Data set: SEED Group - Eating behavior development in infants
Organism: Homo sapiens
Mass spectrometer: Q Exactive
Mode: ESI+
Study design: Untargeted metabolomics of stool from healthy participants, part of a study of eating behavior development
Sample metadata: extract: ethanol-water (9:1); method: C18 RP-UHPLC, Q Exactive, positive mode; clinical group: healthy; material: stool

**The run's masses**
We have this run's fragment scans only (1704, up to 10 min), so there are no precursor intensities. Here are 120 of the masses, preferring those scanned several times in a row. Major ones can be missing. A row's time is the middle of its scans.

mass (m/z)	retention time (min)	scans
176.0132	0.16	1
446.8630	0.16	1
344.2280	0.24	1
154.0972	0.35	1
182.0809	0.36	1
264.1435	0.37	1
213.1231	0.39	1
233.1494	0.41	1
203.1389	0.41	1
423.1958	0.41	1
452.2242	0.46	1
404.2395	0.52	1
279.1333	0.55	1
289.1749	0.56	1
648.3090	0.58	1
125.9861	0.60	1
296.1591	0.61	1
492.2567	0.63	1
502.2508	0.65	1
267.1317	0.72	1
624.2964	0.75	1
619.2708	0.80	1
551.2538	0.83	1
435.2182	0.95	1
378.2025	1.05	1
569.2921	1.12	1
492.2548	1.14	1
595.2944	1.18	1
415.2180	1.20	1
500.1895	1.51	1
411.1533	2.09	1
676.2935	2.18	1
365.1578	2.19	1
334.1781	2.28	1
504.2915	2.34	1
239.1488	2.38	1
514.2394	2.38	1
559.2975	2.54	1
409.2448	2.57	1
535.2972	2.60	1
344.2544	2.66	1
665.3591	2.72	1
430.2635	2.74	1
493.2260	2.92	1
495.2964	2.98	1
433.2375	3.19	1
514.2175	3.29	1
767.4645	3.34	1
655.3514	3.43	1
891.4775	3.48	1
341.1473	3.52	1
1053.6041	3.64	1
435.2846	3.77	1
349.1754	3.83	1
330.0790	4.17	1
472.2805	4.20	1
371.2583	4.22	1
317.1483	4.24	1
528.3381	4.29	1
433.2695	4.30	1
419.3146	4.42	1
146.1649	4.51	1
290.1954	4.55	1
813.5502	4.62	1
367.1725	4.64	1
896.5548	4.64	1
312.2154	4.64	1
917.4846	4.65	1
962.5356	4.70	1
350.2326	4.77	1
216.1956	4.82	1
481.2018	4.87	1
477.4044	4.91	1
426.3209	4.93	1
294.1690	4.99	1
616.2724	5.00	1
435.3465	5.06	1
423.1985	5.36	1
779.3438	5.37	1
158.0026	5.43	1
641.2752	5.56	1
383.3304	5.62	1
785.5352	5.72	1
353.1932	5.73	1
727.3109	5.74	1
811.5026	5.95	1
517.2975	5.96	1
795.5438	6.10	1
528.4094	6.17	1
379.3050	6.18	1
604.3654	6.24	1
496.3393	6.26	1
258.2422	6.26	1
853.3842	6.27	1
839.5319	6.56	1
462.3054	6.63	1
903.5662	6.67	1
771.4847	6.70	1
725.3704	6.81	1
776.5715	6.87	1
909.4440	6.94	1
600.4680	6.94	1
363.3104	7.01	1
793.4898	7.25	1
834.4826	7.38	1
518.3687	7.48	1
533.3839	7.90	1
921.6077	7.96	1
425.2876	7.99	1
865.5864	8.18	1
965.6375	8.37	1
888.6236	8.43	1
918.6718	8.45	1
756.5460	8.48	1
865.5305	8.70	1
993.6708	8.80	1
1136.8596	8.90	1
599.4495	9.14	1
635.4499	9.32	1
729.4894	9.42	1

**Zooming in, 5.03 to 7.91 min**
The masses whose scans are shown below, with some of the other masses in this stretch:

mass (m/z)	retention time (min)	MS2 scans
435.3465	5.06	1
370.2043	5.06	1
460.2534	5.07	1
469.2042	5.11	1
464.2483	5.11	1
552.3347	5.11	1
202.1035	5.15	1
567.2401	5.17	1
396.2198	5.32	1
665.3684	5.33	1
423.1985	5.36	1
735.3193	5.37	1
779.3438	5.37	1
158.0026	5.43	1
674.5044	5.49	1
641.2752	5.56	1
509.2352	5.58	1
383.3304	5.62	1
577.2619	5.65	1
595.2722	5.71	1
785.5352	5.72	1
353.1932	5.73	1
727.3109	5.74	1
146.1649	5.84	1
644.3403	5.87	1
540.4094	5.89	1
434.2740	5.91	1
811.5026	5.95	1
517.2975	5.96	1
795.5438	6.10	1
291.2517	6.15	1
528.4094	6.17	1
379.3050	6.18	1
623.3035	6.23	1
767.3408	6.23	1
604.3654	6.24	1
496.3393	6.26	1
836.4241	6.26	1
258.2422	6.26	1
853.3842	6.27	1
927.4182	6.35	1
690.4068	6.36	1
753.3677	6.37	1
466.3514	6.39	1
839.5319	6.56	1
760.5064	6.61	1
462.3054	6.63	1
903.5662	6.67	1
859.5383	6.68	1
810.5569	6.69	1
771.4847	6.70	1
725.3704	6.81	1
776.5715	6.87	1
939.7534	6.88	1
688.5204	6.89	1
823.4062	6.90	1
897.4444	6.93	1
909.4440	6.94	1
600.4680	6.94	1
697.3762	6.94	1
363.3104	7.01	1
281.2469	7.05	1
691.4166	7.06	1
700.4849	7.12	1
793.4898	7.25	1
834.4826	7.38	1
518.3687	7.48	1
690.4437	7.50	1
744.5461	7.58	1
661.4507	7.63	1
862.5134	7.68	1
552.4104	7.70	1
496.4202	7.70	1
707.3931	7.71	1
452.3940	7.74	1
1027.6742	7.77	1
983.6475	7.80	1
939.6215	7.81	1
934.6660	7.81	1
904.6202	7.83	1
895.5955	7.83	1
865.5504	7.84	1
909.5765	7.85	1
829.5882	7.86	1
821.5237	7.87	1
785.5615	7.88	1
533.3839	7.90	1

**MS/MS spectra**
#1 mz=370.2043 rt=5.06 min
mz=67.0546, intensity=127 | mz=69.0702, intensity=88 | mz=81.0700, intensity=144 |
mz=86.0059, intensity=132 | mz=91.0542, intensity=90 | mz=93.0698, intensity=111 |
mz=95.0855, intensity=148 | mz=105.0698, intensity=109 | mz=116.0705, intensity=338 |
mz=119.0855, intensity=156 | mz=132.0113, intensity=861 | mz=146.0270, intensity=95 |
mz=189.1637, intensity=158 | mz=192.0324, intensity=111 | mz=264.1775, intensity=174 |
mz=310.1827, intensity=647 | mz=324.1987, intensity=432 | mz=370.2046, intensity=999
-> C19H32NO4S+; most likely C19H31NO4S as [M+H]+. No structure assigned. Likely class: Carboxylic acids and derivatives.
Fragment ions:
- m/z 370.2046 C19H32NO4S+ (precursor)
- m/z 324.1987 C18H30NO2S+
- m/z 310.1827 C17H28NO2S+
- m/z 264.1775 C16H26NS+
- m/z 192.0324 C6H10NO4S+
- m/z 189.1637 C14H21+
- m/z 146.0270 C5H8NO2S+
- m/z 132.0113 C4H6NO2S+
- m/z 119.0855 C9H11+
- m/z 116.0705 C5H10NO2+
- m/z 105.0698 C8H9+
- m/z 95.0855 C7H11+
- m/z 93.0698 C7H9+
- m/z 91.0542 C7H7+
- m/z 86.0059 C3H4NS+
- m/z 81.0700 C6H9+
- m/z 69.0702 C5H9+
- m/z 67.0546 C5H7+

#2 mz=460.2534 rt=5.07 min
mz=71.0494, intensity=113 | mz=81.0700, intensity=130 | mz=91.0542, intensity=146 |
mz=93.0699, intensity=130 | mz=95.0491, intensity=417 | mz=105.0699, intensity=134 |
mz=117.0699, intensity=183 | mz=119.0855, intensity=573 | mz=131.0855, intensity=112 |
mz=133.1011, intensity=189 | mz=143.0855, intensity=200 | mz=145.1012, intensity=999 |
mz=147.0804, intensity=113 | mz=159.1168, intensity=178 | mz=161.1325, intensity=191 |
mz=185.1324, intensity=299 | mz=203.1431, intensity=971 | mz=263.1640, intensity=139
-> C22H38NO9+; most likely C22H34O9 as [M+NH4]+. No structure assigned.
Fragment ions:
- m/z 263.1640 C16H23O3+
- m/z 203.1431 C14H19O+
- m/z 185.1324 C14H17+
- m/z 161.1325 C12H17+
- m/z 159.1168 C12H15+
- m/z 147.0804 C10H11O+
- m/z 145.1012 C11H13+
- m/z 143.0855 C11H11+
- m/z 131.0855 C10H11+
- m/z 119.0855 C9H11+
- m/z 117.0699 C9H9+
- m/z 105.0699 C8H9+
- m/z 95.0491 C6H7O+
- m/z 93.0699 C7H9+
- m/z 91.0542 C7H7+
- m/z 81.0700 C6H9+
- m/z 71.0494 C4H7O+

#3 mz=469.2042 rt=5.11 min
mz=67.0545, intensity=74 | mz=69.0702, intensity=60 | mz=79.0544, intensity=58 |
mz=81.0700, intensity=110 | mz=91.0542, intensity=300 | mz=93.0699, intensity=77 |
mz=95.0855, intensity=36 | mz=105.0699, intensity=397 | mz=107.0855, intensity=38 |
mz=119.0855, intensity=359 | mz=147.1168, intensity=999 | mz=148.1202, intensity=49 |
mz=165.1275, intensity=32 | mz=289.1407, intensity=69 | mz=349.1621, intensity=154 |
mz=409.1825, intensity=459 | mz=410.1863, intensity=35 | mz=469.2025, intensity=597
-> C21H34NaO10+; most likely C21H34O10 as [M+Na]+. No structure assigned. Likely class: Carboxylic acids and derivatives.
Fragment ions:
- m/z 469.2025 C21H34NaO10+ (precursor)
- m/z 409.1825 C19H30NaO8+
- m/z 349.1621 C17H26NaO6+
- m/z 289.1407 C15H22NaO4+
- m/z 147.1168 C11H15+
- m/z 119.0855 C9H11+
- m/z 105.0699 C8H9+
- m/z 93.0699 C7H9+
- m/z 91.0542 C7H7+
- m/z 81.0700 C6H9+
- m/z 79.0544 C6H7+
- m/z 69.0702 C5H9+
- m/z 67.0545 C5H7+

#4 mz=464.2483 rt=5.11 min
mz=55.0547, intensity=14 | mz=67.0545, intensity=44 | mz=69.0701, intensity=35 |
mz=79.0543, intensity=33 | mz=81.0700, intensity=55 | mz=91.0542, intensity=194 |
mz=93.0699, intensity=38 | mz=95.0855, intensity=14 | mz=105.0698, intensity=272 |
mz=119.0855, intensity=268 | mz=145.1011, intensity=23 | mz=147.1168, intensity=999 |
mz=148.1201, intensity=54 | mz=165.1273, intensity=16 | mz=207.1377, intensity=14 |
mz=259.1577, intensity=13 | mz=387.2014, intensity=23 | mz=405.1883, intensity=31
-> Appears at about the same time as scan 3, and the two masses fit one molecule, C21H34O10, as [M+Na]+ there and [M+NH4]+ here. The ion is then C21H38NO10+.
Fragment ions:
- m/z 147.1168 C11H15+
- m/z 119.0855 C9H11+
- m/z 105.0698 C8H9+
- m/z 91.0542 C7H7+
- m/z 81.0700 C6H9+
- m/z 67.0545 C5H7+

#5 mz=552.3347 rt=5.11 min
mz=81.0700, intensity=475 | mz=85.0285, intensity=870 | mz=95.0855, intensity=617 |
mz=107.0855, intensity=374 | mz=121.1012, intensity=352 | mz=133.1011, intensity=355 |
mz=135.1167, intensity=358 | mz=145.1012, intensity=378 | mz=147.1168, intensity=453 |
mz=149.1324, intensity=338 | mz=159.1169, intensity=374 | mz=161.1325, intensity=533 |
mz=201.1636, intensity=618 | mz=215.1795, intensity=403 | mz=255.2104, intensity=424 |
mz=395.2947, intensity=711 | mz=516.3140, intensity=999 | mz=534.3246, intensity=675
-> Level 3: related to the [M+H]+ ion of Cys-UDCA, CC(CCC(=O)NC(CS)C(=O)O)C1CCC2C3C(O)CC4CC(O)CCC4(C)C3CCC12C, with +C3H4O (+56.0262 Da). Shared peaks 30, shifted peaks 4. Formula C30H49NO6S, [M+H]+. The scaffold is a hypothesis.
Fragment ions:
- m/z 516.3140 C30H46NO4S+
- m/z 395.2947 C27H39O2+
- m/z 255.2104 C19H27+
- m/z 215.1795 C16H23+
- m/z 201.1636 C15H21+
- m/z 161.1325 C12H17+
- m/z 159.1169 C12H15+
- m/z 149.1324 C11H17+
- m/z 147.1168 C11H15+
- m/z 145.1012 C11H13+
- m/z 135.1167 C10H15+
- m/z 121.1012 C9H13+
- m/z 107.0855 C8H11+
- m/z 95.0855 C7H11+
- m/z 81.0700 C6H9+

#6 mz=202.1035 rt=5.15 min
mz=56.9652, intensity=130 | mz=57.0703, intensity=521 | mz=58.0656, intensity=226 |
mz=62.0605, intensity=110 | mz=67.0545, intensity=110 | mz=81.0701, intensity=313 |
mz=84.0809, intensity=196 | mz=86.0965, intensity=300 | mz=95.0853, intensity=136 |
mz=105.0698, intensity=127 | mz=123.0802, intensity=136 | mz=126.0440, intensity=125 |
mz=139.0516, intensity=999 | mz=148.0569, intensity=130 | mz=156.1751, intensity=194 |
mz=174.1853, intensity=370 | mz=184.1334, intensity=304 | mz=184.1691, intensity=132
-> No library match. No formula scored well. Small ions: 86.0965 C5H12N+, 62.0605 C2H8NO+, 58.0656 C3H8N+, 57.0703 C4H9+.

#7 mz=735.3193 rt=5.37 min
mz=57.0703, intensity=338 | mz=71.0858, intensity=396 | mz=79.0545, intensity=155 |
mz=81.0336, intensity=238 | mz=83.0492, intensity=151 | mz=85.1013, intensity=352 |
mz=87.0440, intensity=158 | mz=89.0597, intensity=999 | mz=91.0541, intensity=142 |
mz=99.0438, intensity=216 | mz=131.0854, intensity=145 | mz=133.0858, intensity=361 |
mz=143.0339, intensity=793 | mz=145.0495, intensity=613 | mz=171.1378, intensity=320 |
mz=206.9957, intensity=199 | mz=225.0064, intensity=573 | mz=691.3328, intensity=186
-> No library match. No formula scored well. Small ions: 171.1378 C10H19O2+, 143.0339 C6H7O4+, 131.0854 C10H11+, 99.0438 C5H7O2+, 91.0541 C7H7+, 89.0597 C4H9O2+, 87.0440 C4H7O2+, 85.1013 C6H13+, 83.0492 C5H7O+, 81.0336 C5H5O+, 79.0545 C6H7+, 71.0858 C5H11+, 57.0703 C4H9+.

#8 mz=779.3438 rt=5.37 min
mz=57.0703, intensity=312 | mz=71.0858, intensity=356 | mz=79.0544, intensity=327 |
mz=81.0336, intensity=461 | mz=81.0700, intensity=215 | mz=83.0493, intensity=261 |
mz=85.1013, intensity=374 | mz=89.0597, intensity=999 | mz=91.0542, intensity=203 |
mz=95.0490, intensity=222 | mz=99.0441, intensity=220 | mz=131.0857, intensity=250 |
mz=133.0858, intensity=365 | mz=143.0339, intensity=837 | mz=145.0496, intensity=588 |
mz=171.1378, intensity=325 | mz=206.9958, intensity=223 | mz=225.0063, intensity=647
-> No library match. No formula scored well. Small ions: 171.1378 C10H19O2+, 145.0496 C6H9O4+, 131.0857 C10H11+, 99.0441 C5H7O2+, 95.0490 C6H7O+, 91.0542 C7H7+, 89.0597 C4H9O2+, 85.1013 C6H13+, 83.0493 C5H7O+, 81.0700 C6H9+, 81.0336 C5H5O+, 79.0544 C6H7+, 71.0858 C5H11+, 57.0703 C4H9+.

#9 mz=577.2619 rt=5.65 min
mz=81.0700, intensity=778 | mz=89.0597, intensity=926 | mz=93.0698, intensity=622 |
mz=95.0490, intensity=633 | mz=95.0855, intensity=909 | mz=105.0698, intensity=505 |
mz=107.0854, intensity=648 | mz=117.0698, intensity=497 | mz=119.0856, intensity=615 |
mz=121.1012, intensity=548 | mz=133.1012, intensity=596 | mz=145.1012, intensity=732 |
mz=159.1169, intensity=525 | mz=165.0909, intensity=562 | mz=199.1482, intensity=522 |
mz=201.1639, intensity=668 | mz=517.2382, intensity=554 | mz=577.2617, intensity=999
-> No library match. No formula scored well. Small ions: 159.1169 C12H15+, 145.1012 C11H13+, 121.1012 C9H13+, 119.0856 C9H11+, 117.0698 C9H9+, 107.0854 C8H11+, 105.0698 C8H9+, 95.0855 C7H11+, 95.0490 C6H7O+, 93.0698 C7H9+, 89.0597 C4H9O2+, 81.0700 C6H9+.

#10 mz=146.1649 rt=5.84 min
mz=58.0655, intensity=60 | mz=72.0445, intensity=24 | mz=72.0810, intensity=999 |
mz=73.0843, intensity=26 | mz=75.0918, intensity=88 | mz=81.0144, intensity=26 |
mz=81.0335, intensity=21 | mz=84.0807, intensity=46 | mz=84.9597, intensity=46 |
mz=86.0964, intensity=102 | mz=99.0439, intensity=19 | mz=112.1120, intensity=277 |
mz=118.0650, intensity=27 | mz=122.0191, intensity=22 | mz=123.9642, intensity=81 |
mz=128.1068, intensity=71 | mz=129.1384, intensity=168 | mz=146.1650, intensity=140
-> Likely spermidine, NCCCCNCCCN (C7H19N3, [M+H]+). Likely class: Organonitrogen compounds.
Fragment ions:
- m/z 146.1650 C7H20N3+ (precursor)
- m/z 129.1384 C7H17N2+
- m/z 86.0964 C5H12N+
- m/z 75.0918 C3H11N2+
- m/z 72.0810 C4H10N+ (piece *CCCCN)
- m/z 58.0655 C3H8N+
Candidates for C7H19N3 [M+H]+, with the chance of each:
- spermidine, NCCCCNCCCN 0.81
- something else 0.19

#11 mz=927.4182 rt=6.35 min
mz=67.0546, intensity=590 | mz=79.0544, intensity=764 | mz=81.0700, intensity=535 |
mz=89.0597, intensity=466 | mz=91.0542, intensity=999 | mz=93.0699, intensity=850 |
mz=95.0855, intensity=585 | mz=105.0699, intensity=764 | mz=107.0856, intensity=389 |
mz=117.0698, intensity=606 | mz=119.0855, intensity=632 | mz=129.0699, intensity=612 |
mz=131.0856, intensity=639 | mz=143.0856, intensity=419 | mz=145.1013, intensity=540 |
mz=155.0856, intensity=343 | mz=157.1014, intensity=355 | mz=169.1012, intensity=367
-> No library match. No formula scored well. Small ions: 169.1012 C13H13+, 157.1014 C12H13+, 155.0856 C12H11+, 145.1013 C11H13+, 143.0856 C11H11+, 131.0856 C10H11+, 129.0699 C10H9+, 119.0855 C9H11+, 117.0698 C9H9+, 107.0856 C8H11+, 105.0699 C8H9+, 95.0855 C7H11+, 93.0699 C7H9+, 91.0542 C7H7+, 89.0597 C4H9O2+, 81.0700 C6H9+, 79.0544 C6H7+, 67.0546 C5H7+.

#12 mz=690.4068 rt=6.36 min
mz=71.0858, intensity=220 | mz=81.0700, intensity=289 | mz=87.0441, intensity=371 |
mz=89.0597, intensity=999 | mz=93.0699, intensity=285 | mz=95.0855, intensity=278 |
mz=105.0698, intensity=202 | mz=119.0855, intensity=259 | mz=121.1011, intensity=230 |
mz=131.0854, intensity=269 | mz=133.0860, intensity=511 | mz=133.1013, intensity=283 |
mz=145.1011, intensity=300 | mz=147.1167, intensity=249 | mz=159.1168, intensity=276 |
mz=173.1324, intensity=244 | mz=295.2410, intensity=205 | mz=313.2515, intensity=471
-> C34H60NO13+; most likely C34H56O13 as [M+NH4]+. No structure assigned.
Fragment ions:
- m/z 313.2515 C22H33O+
- m/z 295.2410 C22H31+
- m/z 173.1324 C13H17+
- m/z 159.1168 C12H15+
- m/z 147.1167 C11H15+
- m/z 145.1011 C11H13+
- m/z 131.0854 C10H11+
- m/z 121.1011 C9H13+
- m/z 119.0855 C9H11+
- m/z 105.0698 C8H9+
- m/z 95.0855 C7H11+
- m/z 93.0699 C7H9+
- m/z 89.0597 C4H9O2+
- m/z 87.0441 C4H7O2+
- m/z 81.0700 C6H9+
- m/z 71.0858 C5H11+

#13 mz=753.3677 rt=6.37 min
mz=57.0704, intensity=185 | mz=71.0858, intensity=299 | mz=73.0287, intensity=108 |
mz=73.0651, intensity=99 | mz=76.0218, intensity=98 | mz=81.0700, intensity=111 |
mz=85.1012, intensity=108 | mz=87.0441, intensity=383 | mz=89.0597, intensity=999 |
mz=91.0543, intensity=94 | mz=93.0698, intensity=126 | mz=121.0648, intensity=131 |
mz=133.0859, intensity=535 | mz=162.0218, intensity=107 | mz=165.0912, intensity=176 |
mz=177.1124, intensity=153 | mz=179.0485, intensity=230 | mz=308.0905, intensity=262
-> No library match. No formula scored well. Small ions: 121.0648 C8H9O+, 93.0698 C7H9+, 91.0543 C7H7+, 89.0597 C4H9O2+, 87.0441 C4H7O2+, 85.1012 C6H13+, 81.0700 C6H9+, 73.0651 C4H9O+, 73.0287 C3H5O2+, 71.0858 C5H11+, 57.0704 C4H9+.

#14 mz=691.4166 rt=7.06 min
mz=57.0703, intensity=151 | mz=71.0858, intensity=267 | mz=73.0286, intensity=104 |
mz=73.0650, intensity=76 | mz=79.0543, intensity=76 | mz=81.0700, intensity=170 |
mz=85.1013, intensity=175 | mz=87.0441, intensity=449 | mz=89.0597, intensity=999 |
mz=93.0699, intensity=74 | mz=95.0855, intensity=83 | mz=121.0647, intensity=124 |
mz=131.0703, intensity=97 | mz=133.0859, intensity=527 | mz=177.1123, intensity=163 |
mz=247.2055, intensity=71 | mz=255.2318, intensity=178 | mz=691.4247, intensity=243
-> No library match. Ranked ion formulas (unconfirmed): C35H64O11P+, score 0.30; C37H59N2O10+, score 0.11. Small ions: 131.0703 C6H11O3+, 121.0647 C8H9O+, 95.0855 C7H11+, 93.0699 C7H9+, 89.0597 C4H9O2+, 87.0441 C4H7O2+, 85.1013 C6H13+, 81.0700 C6H9+, 79.0543 C6H7+, 73.0650 C4H9O+, 73.0286 C3H5O2+, 71.0858 C5H11+, 57.0703 C4H9+.

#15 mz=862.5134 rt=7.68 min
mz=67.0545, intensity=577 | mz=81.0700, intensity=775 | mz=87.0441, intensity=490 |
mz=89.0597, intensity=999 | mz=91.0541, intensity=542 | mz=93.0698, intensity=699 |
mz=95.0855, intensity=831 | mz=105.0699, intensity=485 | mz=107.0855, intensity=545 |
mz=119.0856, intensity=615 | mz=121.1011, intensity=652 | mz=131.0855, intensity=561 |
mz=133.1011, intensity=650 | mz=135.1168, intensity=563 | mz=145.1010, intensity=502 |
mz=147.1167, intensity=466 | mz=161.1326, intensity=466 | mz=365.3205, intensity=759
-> C43H76NO16+; most likely C43H72O16 as [M+NH4]+. No structure assigned.
Fragment ions:
- m/z 365.3205 C27H41+
- m/z 161.1326 C12H17+
- m/z 147.1167 C11H15+
- m/z 145.1010 C11H13+
- m/z 135.1168 C10H15+
- m/z 131.0855 C10H11+
- m/z 121.1011 C9H13+
- m/z 119.0856 C9H11+
- m/z 107.0855 C8H11+
- m/z 105.0699 C8H9+
- m/z 95.0855 C7H11+
- m/z 93.0698 C7H9+
- m/z 91.0541 C7H7+
- m/z 89.0597 C4H9O2+
- m/z 87.0441 C4H7O2+
- m/z 81.0700 C6H9+
- m/z 67.0545 C5H7+

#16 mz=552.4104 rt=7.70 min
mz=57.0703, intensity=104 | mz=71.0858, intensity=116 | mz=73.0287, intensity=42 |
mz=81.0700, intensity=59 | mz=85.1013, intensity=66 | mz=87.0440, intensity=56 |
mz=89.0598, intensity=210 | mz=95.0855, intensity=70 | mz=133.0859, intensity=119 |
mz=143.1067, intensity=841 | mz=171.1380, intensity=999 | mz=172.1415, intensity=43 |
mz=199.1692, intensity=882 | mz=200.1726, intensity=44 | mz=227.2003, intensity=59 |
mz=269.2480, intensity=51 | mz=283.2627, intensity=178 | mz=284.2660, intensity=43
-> Tentatively CCCCCCCCCC(=O)OCCOCCOCCOCCOCCOCCOC(=O)CCCCC or a related isomer (C28H54O9, [M+NH4]+).
Fragment ions:
- m/z 283.2627 C18H35O2+
- m/z 269.2480 C17H33O2+
- m/z 227.2003 C14H27O2+
- m/z 199.1692 C12H23O2+
- m/z 171.1380 C10H19O2+
- m/z 143.1067 C8H15O2+
- m/z 95.0855 C7H11+
- m/z 89.0598 C4H9O2+
- m/z 87.0440 C4H7O2+
- m/z 85.1013 C6H13+
- m/z 81.0700 C6H9+
- m/z 73.0287 C3H5O2+
- m/z 71.0858 C5H11+
- m/z 57.0703 C4H9+
Candidates for C28H54O9 [M+NH4]+, with the chance of each:
- CCCCCCCCCC(=O)OCCOCCOCCOCCOCCOCCOC(=O)CCCCC 0.40
- CCCCCCCC(=O)OCCOCCOCCOCCOCCOCCOC(=O)CCCCCCC 0.04
- something else 0.56

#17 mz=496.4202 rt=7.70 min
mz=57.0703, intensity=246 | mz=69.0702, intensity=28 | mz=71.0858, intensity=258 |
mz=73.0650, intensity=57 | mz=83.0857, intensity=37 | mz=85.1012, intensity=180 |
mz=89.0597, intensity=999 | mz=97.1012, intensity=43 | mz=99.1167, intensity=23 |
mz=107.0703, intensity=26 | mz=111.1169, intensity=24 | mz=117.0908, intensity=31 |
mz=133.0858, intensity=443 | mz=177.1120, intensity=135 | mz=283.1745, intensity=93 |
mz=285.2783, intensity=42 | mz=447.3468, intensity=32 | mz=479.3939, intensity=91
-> Tentatively 3,6,9,12,15,18-Hexaoxadotriacontan-1-ol, CCCCCCCCCCCCCCOCCOCCOCCOCCOCCOCCO or a related isomer (C26H54O7, [M+NH4]+). Likely class: Organooxygen compounds.
Fragment ions:
- m/z 479.3939 C26H55O7+
- m/z 283.1745 C12H27O7+
- m/z 97.1012 C7H13+
- m/z 85.1012 C6H13+
- m/z 73.0650 C4H9O+
- m/z 71.0858 C5H11+
- m/z 57.0703 C4H9+

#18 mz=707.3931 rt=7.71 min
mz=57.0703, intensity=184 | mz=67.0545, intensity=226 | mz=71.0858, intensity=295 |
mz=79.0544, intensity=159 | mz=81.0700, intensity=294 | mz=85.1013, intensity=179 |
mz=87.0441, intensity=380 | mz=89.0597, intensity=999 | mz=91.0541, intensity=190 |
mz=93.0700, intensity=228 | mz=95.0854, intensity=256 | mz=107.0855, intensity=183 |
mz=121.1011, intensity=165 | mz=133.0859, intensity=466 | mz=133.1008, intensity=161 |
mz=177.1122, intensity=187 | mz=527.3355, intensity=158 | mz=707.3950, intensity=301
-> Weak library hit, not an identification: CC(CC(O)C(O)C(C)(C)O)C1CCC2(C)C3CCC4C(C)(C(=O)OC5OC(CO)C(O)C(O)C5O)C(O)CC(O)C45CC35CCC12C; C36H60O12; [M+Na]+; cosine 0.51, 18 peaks. No formula scored well. Small ions: 121.1011 C9H13+, 107.0855 C8H11+, 95.0854 C7H11+, 93.0700 C7H9+, 91.0541 C7H7+, 89.0597 C4H9O2+, 87.0441 C4H7O2+, 85.1013 C6H13+, 81.0700 C6H9+, 79.0544 C6H7+, 71.0858 C5H11+, 67.0545 C5H7+, 57.0703 C4H9+.

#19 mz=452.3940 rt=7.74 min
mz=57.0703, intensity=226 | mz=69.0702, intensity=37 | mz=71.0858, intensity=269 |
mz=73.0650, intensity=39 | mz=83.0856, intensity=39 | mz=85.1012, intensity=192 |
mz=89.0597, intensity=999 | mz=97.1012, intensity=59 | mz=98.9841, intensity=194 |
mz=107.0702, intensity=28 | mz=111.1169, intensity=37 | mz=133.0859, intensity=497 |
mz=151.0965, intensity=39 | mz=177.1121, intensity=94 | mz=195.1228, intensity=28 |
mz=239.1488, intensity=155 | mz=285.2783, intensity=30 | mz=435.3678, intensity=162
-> Tentatively CCCCCCCCCCCCCCOCCOCCOCCOCCOCCO or a related isomer (C24H50O6, [M+NH4]+). Likely class: Organooxygen compounds.
Fragment ions:
- m/z 435.3678 C24H51O6+
- m/z 239.1488 C10H23O6+
- m/z 97.1012 C7H13+
- m/z 85.1012 C6H13+
- m/z 71.0858 C5H11+
- m/z 57.0703 C4H9+

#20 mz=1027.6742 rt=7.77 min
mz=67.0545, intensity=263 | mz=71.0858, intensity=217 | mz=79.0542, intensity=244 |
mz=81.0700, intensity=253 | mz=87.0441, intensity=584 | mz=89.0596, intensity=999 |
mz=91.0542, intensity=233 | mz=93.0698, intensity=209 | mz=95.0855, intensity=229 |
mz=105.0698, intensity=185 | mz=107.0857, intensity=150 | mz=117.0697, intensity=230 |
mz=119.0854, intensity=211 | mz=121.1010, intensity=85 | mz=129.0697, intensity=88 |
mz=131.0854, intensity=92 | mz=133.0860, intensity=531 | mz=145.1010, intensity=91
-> C50H100NaO19+; most likely C50H100O19 as [M+Na]+. No structure assigned. This ion alone may not settle the call.
Fragment ions:
- m/z 145.1010 C11H13+
- m/z 131.0854 C10H11+
- m/z 129.0697 C10H9+
- m/z 121.1010 C9H13+
- m/z 119.0854 C9H11+
- m/z 117.0697 C9H9+
- m/z 107.0857 C8H11+
- m/z 105.0698 C8H9+
- m/z 95.0855 C7H11+
- m/z 93.0698 C7H9+
- m/z 91.0542 C7H7+
- m/z 89.0596 C4H9O2+
- m/z 87.0441 C4H7O2+
- m/z 81.0700 C6H9+
- m/z 79.0542 C6H7+
- m/z 71.0858 C5H11+
- m/z 67.0545 C5H7+

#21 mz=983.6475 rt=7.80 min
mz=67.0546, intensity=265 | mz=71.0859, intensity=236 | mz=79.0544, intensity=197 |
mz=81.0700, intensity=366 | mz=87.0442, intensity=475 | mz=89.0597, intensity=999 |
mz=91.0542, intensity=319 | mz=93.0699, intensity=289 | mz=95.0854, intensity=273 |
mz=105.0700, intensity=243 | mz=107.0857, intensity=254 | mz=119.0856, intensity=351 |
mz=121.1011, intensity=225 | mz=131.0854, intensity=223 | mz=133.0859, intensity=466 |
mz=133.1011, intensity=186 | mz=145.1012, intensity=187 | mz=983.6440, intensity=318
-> C48H96NaO18+; most likely C48H96O18 as [M+Na]+. No structure assigned. This ion alone may not settle the call.
Fragment ions:
- m/z 983.6440 C48H96NaO18+ (precursor)
- m/z 145.1012 C11H13+
- m/z 131.0854 C10H11+
- m/z 121.1011 C9H13+
- m/z 119.0856 C9H11+
- m/z 107.0857 C8H11+
- m/z 105.0700 C8H9+
- m/z 95.0854 C7H11+
- m/z 93.0699 C7H9+
- m/z 91.0542 C7H7+
- m/z 89.0597 C4H9O2+
- m/z 87.0442 C4H7O2+
- m/z 81.0700 C6H9+
- m/z 79.0544 C6H7+
- m/z 71.0859 C5H11+
- m/z 67.0546 C5H7+

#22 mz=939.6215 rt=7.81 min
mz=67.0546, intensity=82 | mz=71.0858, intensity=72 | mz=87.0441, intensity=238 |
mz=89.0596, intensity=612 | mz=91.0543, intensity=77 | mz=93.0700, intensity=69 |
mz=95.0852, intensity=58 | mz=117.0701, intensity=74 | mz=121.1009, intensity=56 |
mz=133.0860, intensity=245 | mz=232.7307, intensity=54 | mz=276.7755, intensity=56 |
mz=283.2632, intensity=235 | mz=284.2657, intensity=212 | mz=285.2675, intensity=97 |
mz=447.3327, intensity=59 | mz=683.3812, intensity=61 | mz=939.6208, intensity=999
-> Tentatively CCCCCCCCCCCCCCCC(=O)OCCOCCOCCOCCOCCOCCOCCOCCOCCOCCOCCOCCOCCOCCOCCO or a related isomer (C46H92O17, [M+Na]+). Likely class: Fatty Acyls. This ion alone may not settle the call.
Fragment ions:
- m/z 939.6208 C46H92NaO17+ (precursor)
- m/z 683.3812 C30H60NaO15+
- m/z 447.3327 C24H47O7+
- m/z 283.2632 C18H35O2+
- m/z 121.1009 C9H13+
- m/z 117.0701 C9H9+
- m/z 95.0852 C7H11+
- m/z 93.0700 C7H9+
- m/z 91.0543 C7H7+
- m/z 89.0596 C4H9O2+
- m/z 87.0441 C4H7O2+
- m/z 71.0858 C5H11+
- m/z 67.0546 C5H7+

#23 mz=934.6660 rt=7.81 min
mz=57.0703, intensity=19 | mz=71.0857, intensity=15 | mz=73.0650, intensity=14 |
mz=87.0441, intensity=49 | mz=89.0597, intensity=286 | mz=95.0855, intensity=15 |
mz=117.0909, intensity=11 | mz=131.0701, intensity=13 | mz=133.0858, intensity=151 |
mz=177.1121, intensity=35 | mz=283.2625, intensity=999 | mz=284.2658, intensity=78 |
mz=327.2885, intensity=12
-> Comes out with scan 22, and together they fit one molecule, C46H92O17, as [M+Na]+ there and [M+NH4]+ here. Likely CCCCCCCCCCCCCCCC(=O)OCCOCCOCCOCCOCCOCCOCCOCCOCCOCCOCCOCCOCCOCCOCCO or a close isomer (C46H92O17, [M+NH4]+). Likely class: Fatty Acyls.
Fragment ions:
- m/z 283.2625 C18H35O2+
- m/z 89.0597 C4H9O2+
- m/z 87.0441 C4H7O2+

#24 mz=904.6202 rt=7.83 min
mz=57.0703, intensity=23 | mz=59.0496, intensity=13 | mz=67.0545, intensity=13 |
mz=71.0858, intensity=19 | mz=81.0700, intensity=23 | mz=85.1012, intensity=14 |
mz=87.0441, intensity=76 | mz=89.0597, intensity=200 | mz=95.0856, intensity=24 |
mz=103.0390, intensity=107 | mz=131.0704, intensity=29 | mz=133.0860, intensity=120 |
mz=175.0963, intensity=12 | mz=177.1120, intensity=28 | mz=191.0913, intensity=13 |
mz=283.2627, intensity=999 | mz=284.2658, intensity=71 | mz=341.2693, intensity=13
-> C44H90NO17+; most likely C44H86O17 as [M+NH4]+. No structure assigned.
Fragment ions:
- m/z 283.2627 C18H35O2+
- m/z 103.0390 C4H7O3+
- m/z 89.0597 C4H9O2+
- m/z 87.0441 C4H7O2+
Candidates for C44H86O17 [M+NH4]+, with the chance of each:
- CCCCCCCCCCCCCCCC(=O)OCCOCCOCCOCCOCCOCCOCCOCCOCCOCCOCCOCCOCCOCC(=O)O (in silico) 0.19
- something else 0.81

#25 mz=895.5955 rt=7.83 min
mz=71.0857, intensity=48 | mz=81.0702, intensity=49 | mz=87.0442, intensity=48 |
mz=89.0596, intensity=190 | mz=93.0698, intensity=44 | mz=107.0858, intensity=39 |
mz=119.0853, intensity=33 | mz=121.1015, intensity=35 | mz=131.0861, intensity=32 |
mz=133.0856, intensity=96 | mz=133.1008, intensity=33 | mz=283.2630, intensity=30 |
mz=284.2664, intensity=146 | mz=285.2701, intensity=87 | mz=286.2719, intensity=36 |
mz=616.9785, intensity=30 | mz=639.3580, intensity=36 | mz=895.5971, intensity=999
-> Tentatively CCCCCCCCCCCCCCCC(=O)OCCOCCOCCOCCOCCOCCOCCOCCOCCOCCOCCOCCOCCOCCO or a related isomer (C44H88O16, [M+Na]+). This ion alone may not settle the call.
Fragment ions:
- m/z 895.5971 C44H88NaO16+ (precursor)
- m/z 639.3580 C28H56NaO14+
- m/z 283.2630 C18H35O2+
- m/z 131.0861 C10H11+
- m/z 121.1015 C9H13+
- m/z 119.0853 C9H11+
- m/z 107.0858 C8H11+
- m/z 93.0698 C7H9+
- m/z 89.0596 C4H9O2+
- m/z 87.0442 C4H7O2+
- m/z 81.0702 C6H9+
- m/z 71.0857 C5H11+

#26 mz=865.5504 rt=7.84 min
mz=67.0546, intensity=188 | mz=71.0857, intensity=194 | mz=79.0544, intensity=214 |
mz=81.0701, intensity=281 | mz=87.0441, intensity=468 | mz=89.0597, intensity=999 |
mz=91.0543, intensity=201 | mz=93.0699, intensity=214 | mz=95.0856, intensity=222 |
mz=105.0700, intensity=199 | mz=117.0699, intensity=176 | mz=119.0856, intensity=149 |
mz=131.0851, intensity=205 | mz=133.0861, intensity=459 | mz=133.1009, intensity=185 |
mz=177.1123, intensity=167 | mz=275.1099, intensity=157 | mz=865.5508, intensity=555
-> C42H82NaO16+; most likely C42H82O16 as [M+Na]+. No structure assigned. Likely class: Carboxylic acids and derivatives. This ion alone may not settle the call.
Fragment ions:
- m/z 865.5508 C42H82NaO16+ (precursor)
- m/z 275.1099 C10H20NaO7+
- m/z 177.1123 C8H17O4+
- m/z 131.0851 C10H11+
- m/z 119.0856 C9H11+
- m/z 117.0699 C9H9+
- m/z 105.0700 C8H9+
- m/z 95.0856 C7H11+
- m/z 93.0699 C7H9+
- m/z 91.0543 C7H7+
- m/z 89.0597 C4H9O2+
- m/z 87.0441 C4H7O2+
- m/z 81.0701 C6H9+
- m/z 79.0544 C6H7+
- m/z 71.0857 C5H11+
- m/z 67.0546 C5H7+

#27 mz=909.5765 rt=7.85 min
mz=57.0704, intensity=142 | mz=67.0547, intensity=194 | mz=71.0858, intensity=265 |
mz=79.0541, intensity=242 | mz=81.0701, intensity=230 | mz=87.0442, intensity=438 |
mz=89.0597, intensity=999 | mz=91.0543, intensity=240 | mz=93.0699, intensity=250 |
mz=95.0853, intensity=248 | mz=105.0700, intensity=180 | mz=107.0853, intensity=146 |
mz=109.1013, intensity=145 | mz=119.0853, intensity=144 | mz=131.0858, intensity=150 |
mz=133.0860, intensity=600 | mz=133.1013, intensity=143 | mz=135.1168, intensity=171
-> Comes out with scan 24, and the two masses fit one molecule, C44H86O17, as [M+NH4]+ there and [M+Na]+ here. The ion is then C44H86NaO17+.
Fragment ions:
- m/z 135.1168 C10H15+
- m/z 131.0858 C10H11+
- m/z 119.0853 C9H11+
- m/z 109.1013 C8H13+
- m/z 107.0853 C8H11+
- m/z 105.0700 C8H9+
- m/z 95.0853 C7H11+
- m/z 93.0699 C7H9+
- m/z 91.0543 C7H7+
- m/z 89.0597 C4H9O2+
- m/z 87.0442 C4H7O2+
- m/z 81.0701 C6H9+
- m/z 79.0541 C6H7+
- m/z 71.0858 C5H11+
- m/z 67.0547 C5H7+
- m/z 57.0704 C4H9+

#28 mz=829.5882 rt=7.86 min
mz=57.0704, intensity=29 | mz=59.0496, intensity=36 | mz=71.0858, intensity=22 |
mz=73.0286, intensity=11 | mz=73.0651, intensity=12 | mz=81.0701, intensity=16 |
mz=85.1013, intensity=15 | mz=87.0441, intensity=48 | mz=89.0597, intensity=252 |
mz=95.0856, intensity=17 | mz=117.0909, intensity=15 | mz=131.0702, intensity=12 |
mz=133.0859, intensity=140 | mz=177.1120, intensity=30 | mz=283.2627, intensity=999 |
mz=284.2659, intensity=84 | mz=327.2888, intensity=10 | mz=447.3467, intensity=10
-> Tentatively CCCCCCCCCCCCCCCC(=O)OCCOCCOCCOCCOCCOCCOCCOCCOCCOCCOCCOCCOCCO or a related isomer (C42H84O15, [M+H]+).
Fragment ions:
- m/z 283.2627 C18H35O2+
- m/z 89.0597 C4H9O2+
- m/z 87.0441 C4H7O2+

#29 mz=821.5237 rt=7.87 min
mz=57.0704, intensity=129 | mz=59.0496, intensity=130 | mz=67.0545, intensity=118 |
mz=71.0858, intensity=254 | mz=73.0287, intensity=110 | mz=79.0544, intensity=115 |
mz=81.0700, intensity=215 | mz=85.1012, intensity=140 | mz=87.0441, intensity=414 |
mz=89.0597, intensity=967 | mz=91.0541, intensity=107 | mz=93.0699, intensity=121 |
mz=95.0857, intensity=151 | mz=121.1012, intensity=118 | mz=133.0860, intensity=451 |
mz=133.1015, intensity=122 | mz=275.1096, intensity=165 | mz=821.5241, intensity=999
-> C40H78NaO15+; most likely C40H78O15 as [M+Na]+. No structure assigned. This ion alone may not settle the call.
Fragment ions:
- m/z 821.5241 C40H78NaO15+ (precursor)
- m/z 275.1096 C10H20NaO7+
- m/z 121.1012 C9H13+
- m/z 95.0857 C7H11+
- m/z 93.0699 C7H9+
- m/z 91.0541 C7H7+
- m/z 89.0597 C4H9O2+
- m/z 87.0441 C4H7O2+
- m/z 85.1012 C6H13+
- m/z 81.0700 C6H9+
- m/z 79.0544 C6H7+
- m/z 73.0287 C3H5O2+
- m/z 71.0858 C5H11+
- m/z 67.0545 C5H7+
- m/z 59.0496 C3H7O+
- m/z 57.0704 C4H9+

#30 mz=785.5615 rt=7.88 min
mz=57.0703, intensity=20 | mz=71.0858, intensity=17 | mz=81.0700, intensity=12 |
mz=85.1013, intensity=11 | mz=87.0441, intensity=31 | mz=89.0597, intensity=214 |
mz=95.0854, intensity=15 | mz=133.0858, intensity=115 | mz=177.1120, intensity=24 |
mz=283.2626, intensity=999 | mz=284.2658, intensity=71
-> Likely CCCCCCCCCCCCCCCC(=O)OCCOCCOCCOCCOCCOCCOCCOCCOCCOCCOCCOCCO or a close isomer (C40H80O14, [M+H]+).
Fragment ions:
- m/z 283.2626 C18H35O2+
- m/z 89.0597 C4H9O2+

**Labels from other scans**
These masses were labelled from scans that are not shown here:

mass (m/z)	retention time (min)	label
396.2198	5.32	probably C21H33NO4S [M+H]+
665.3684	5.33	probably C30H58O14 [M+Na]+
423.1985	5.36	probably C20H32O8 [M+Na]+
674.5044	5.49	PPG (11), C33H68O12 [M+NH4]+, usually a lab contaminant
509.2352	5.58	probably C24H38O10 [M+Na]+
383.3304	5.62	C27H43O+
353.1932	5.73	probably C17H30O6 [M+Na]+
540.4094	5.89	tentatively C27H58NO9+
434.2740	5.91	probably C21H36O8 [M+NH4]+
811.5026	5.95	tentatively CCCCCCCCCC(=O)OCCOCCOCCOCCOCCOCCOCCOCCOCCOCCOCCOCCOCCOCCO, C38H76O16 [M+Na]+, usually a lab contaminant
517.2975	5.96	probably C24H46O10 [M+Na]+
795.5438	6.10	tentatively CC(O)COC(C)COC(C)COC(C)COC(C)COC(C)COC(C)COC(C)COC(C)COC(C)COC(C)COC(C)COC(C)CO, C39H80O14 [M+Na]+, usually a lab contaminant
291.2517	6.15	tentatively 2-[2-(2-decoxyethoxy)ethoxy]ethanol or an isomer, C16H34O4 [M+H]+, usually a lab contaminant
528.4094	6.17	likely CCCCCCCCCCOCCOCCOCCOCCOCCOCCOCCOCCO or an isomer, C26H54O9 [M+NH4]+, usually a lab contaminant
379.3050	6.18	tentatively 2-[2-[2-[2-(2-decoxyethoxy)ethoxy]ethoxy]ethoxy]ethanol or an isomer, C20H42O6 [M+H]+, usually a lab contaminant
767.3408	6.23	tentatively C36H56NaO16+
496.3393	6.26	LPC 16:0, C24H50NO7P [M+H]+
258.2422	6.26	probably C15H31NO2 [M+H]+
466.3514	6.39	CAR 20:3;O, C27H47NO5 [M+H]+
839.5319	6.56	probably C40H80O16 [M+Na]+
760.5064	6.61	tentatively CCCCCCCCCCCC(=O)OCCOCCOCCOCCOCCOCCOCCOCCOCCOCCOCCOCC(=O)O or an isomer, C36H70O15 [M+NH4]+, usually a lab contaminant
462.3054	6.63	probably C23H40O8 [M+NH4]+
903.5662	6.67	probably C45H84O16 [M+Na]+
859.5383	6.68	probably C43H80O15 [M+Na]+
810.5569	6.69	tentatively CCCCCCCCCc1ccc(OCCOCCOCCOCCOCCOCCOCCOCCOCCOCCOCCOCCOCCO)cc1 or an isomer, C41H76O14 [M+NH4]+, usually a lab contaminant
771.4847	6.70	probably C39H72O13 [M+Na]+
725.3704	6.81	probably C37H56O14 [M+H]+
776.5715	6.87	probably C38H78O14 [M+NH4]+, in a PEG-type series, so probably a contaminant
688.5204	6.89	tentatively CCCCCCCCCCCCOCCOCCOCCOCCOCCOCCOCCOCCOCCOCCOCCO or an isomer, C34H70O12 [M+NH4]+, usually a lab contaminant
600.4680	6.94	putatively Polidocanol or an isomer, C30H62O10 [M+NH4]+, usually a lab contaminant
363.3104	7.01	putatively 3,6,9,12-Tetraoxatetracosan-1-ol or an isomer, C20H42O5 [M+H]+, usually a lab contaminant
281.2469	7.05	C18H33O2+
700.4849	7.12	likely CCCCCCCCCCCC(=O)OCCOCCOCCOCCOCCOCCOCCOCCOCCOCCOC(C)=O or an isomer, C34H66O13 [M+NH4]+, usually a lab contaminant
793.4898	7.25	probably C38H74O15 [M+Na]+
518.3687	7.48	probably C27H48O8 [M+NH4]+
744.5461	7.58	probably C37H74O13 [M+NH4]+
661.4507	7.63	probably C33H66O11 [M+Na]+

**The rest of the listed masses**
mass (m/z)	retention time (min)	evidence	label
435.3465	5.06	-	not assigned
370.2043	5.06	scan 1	probably C19H31NO4S [M+H]+
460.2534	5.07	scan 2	probably C22H34O9 [M+NH4]+
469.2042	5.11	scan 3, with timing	probably [M+Na]+ of the molecule that gives 464.2483 (C21H34O10)
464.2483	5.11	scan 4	probably C21H34O10 [M+NH4]+
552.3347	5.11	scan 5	probably C30H49NO6S [M+H]+
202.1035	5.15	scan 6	not assigned
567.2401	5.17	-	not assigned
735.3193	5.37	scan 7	not assigned
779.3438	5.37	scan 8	not assigned
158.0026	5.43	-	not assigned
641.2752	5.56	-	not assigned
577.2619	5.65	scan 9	not assigned
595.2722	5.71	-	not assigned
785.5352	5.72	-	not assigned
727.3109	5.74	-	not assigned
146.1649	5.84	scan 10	likely spermidine, C7H19N3 [M+H]+
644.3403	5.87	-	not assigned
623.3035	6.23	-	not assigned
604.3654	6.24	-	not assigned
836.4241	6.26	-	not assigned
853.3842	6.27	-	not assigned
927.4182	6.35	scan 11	not assigned
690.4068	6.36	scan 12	probably C34H56O13 [M+NH4]+
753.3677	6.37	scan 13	not assigned
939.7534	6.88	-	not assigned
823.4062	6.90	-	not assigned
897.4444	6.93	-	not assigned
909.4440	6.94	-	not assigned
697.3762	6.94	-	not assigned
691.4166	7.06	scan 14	not assigned
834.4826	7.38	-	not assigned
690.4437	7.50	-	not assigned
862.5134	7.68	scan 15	probably C43H72O16 [M+NH4]+
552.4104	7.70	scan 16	tentatively CCCCCCCCCC(=O)OCCOCCOCCOCCOCCOCCOC(=O)CCCCC or an isomer, C28H54O9 [M+NH4]+, usually a lab contaminant
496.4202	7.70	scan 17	tentatively 3,6,9,12,15,18-Hexaoxadotriacontan-1-ol or an isomer, C26H54O7 [M+NH4]+, usually a lab contaminant
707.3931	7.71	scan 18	not assigned
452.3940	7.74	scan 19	tentatively CCCCCCCCCCCCCCOCCOCCOCCOCCOCCO or an isomer, C24H50O6 [M+NH4]+, usually a lab contaminant
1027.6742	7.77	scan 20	probably C50H100O19 [M+Na]+
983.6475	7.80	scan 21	probably C48H96O18 [M+Na]+
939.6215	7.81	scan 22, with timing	probably [M+Na]+ of the molecule that gives 934.6660 (C46H92O17), usually a lab contaminant
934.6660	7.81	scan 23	likely CCCCCCCCCCCCCCCC(=O)OCCOCCOCCOCCOCCOCCOCCOCCOCCOCCOCCOCCOCCOCCOCCO or an isomer, C46H92O17 [M+NH4]+, usually a lab contaminant
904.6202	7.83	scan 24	probably C44H86O17 [M+NH4]+
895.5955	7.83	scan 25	tentatively CCCCCCCCCCCCCCCC(=O)OCCOCCOCCOCCOCCOCCOCCOCCOCCOCCOCCOCCOCCOCCO or an isomer, C44H88O16 [M+Na]+, usually a lab contaminant
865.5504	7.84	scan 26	probably C42H82O16 [M+Na]+
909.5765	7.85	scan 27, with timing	probably [M+Na]+ of the molecule that gives 904.6202 (C44H86O17)
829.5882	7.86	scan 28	tentatively CCCCCCCCCCCCCCCC(=O)OCCOCCOCCOCCOCCOCCOCCOCCOCCOCCOCCOCCOCCO or an isomer, C42H84O15 [M+H]+, usually a lab contaminant
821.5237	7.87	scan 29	probably C40H78O15 [M+Na]+
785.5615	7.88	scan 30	likely CCCCCCCCCCCCCCCC(=O)OCCOCCOCCOCCOCCOCCOCCOCCOCCOCCOCCOCCO or an isomer, C40H80O14 [M+H]+, usually a lab contaminant
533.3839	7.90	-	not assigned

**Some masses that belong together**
- At 5.11 min, 2 masses probably come from one molecule, C21H34O10: 464.2483 [M+NH4]+ and 469.2042 [M+Na]+.
- At 7.81 min, 2 masses probably come from one molecule, likely CCCCCCCCCCCCCCCC(=O)OCCOCCOCCOCCOCCOCCOCCOCCOCCOCCOCCOCCOCCOCCOCCO or an isomer (C46H92O17), usually a lab contaminant: 934.6660 [M+NH4]+ and 939.6215 [M+Na]+.
- At 7.83 min, 2 masses probably come from one molecule, C44H86O17: 904.6202 [M+NH4]+ and 909.5765 [M+Na]+.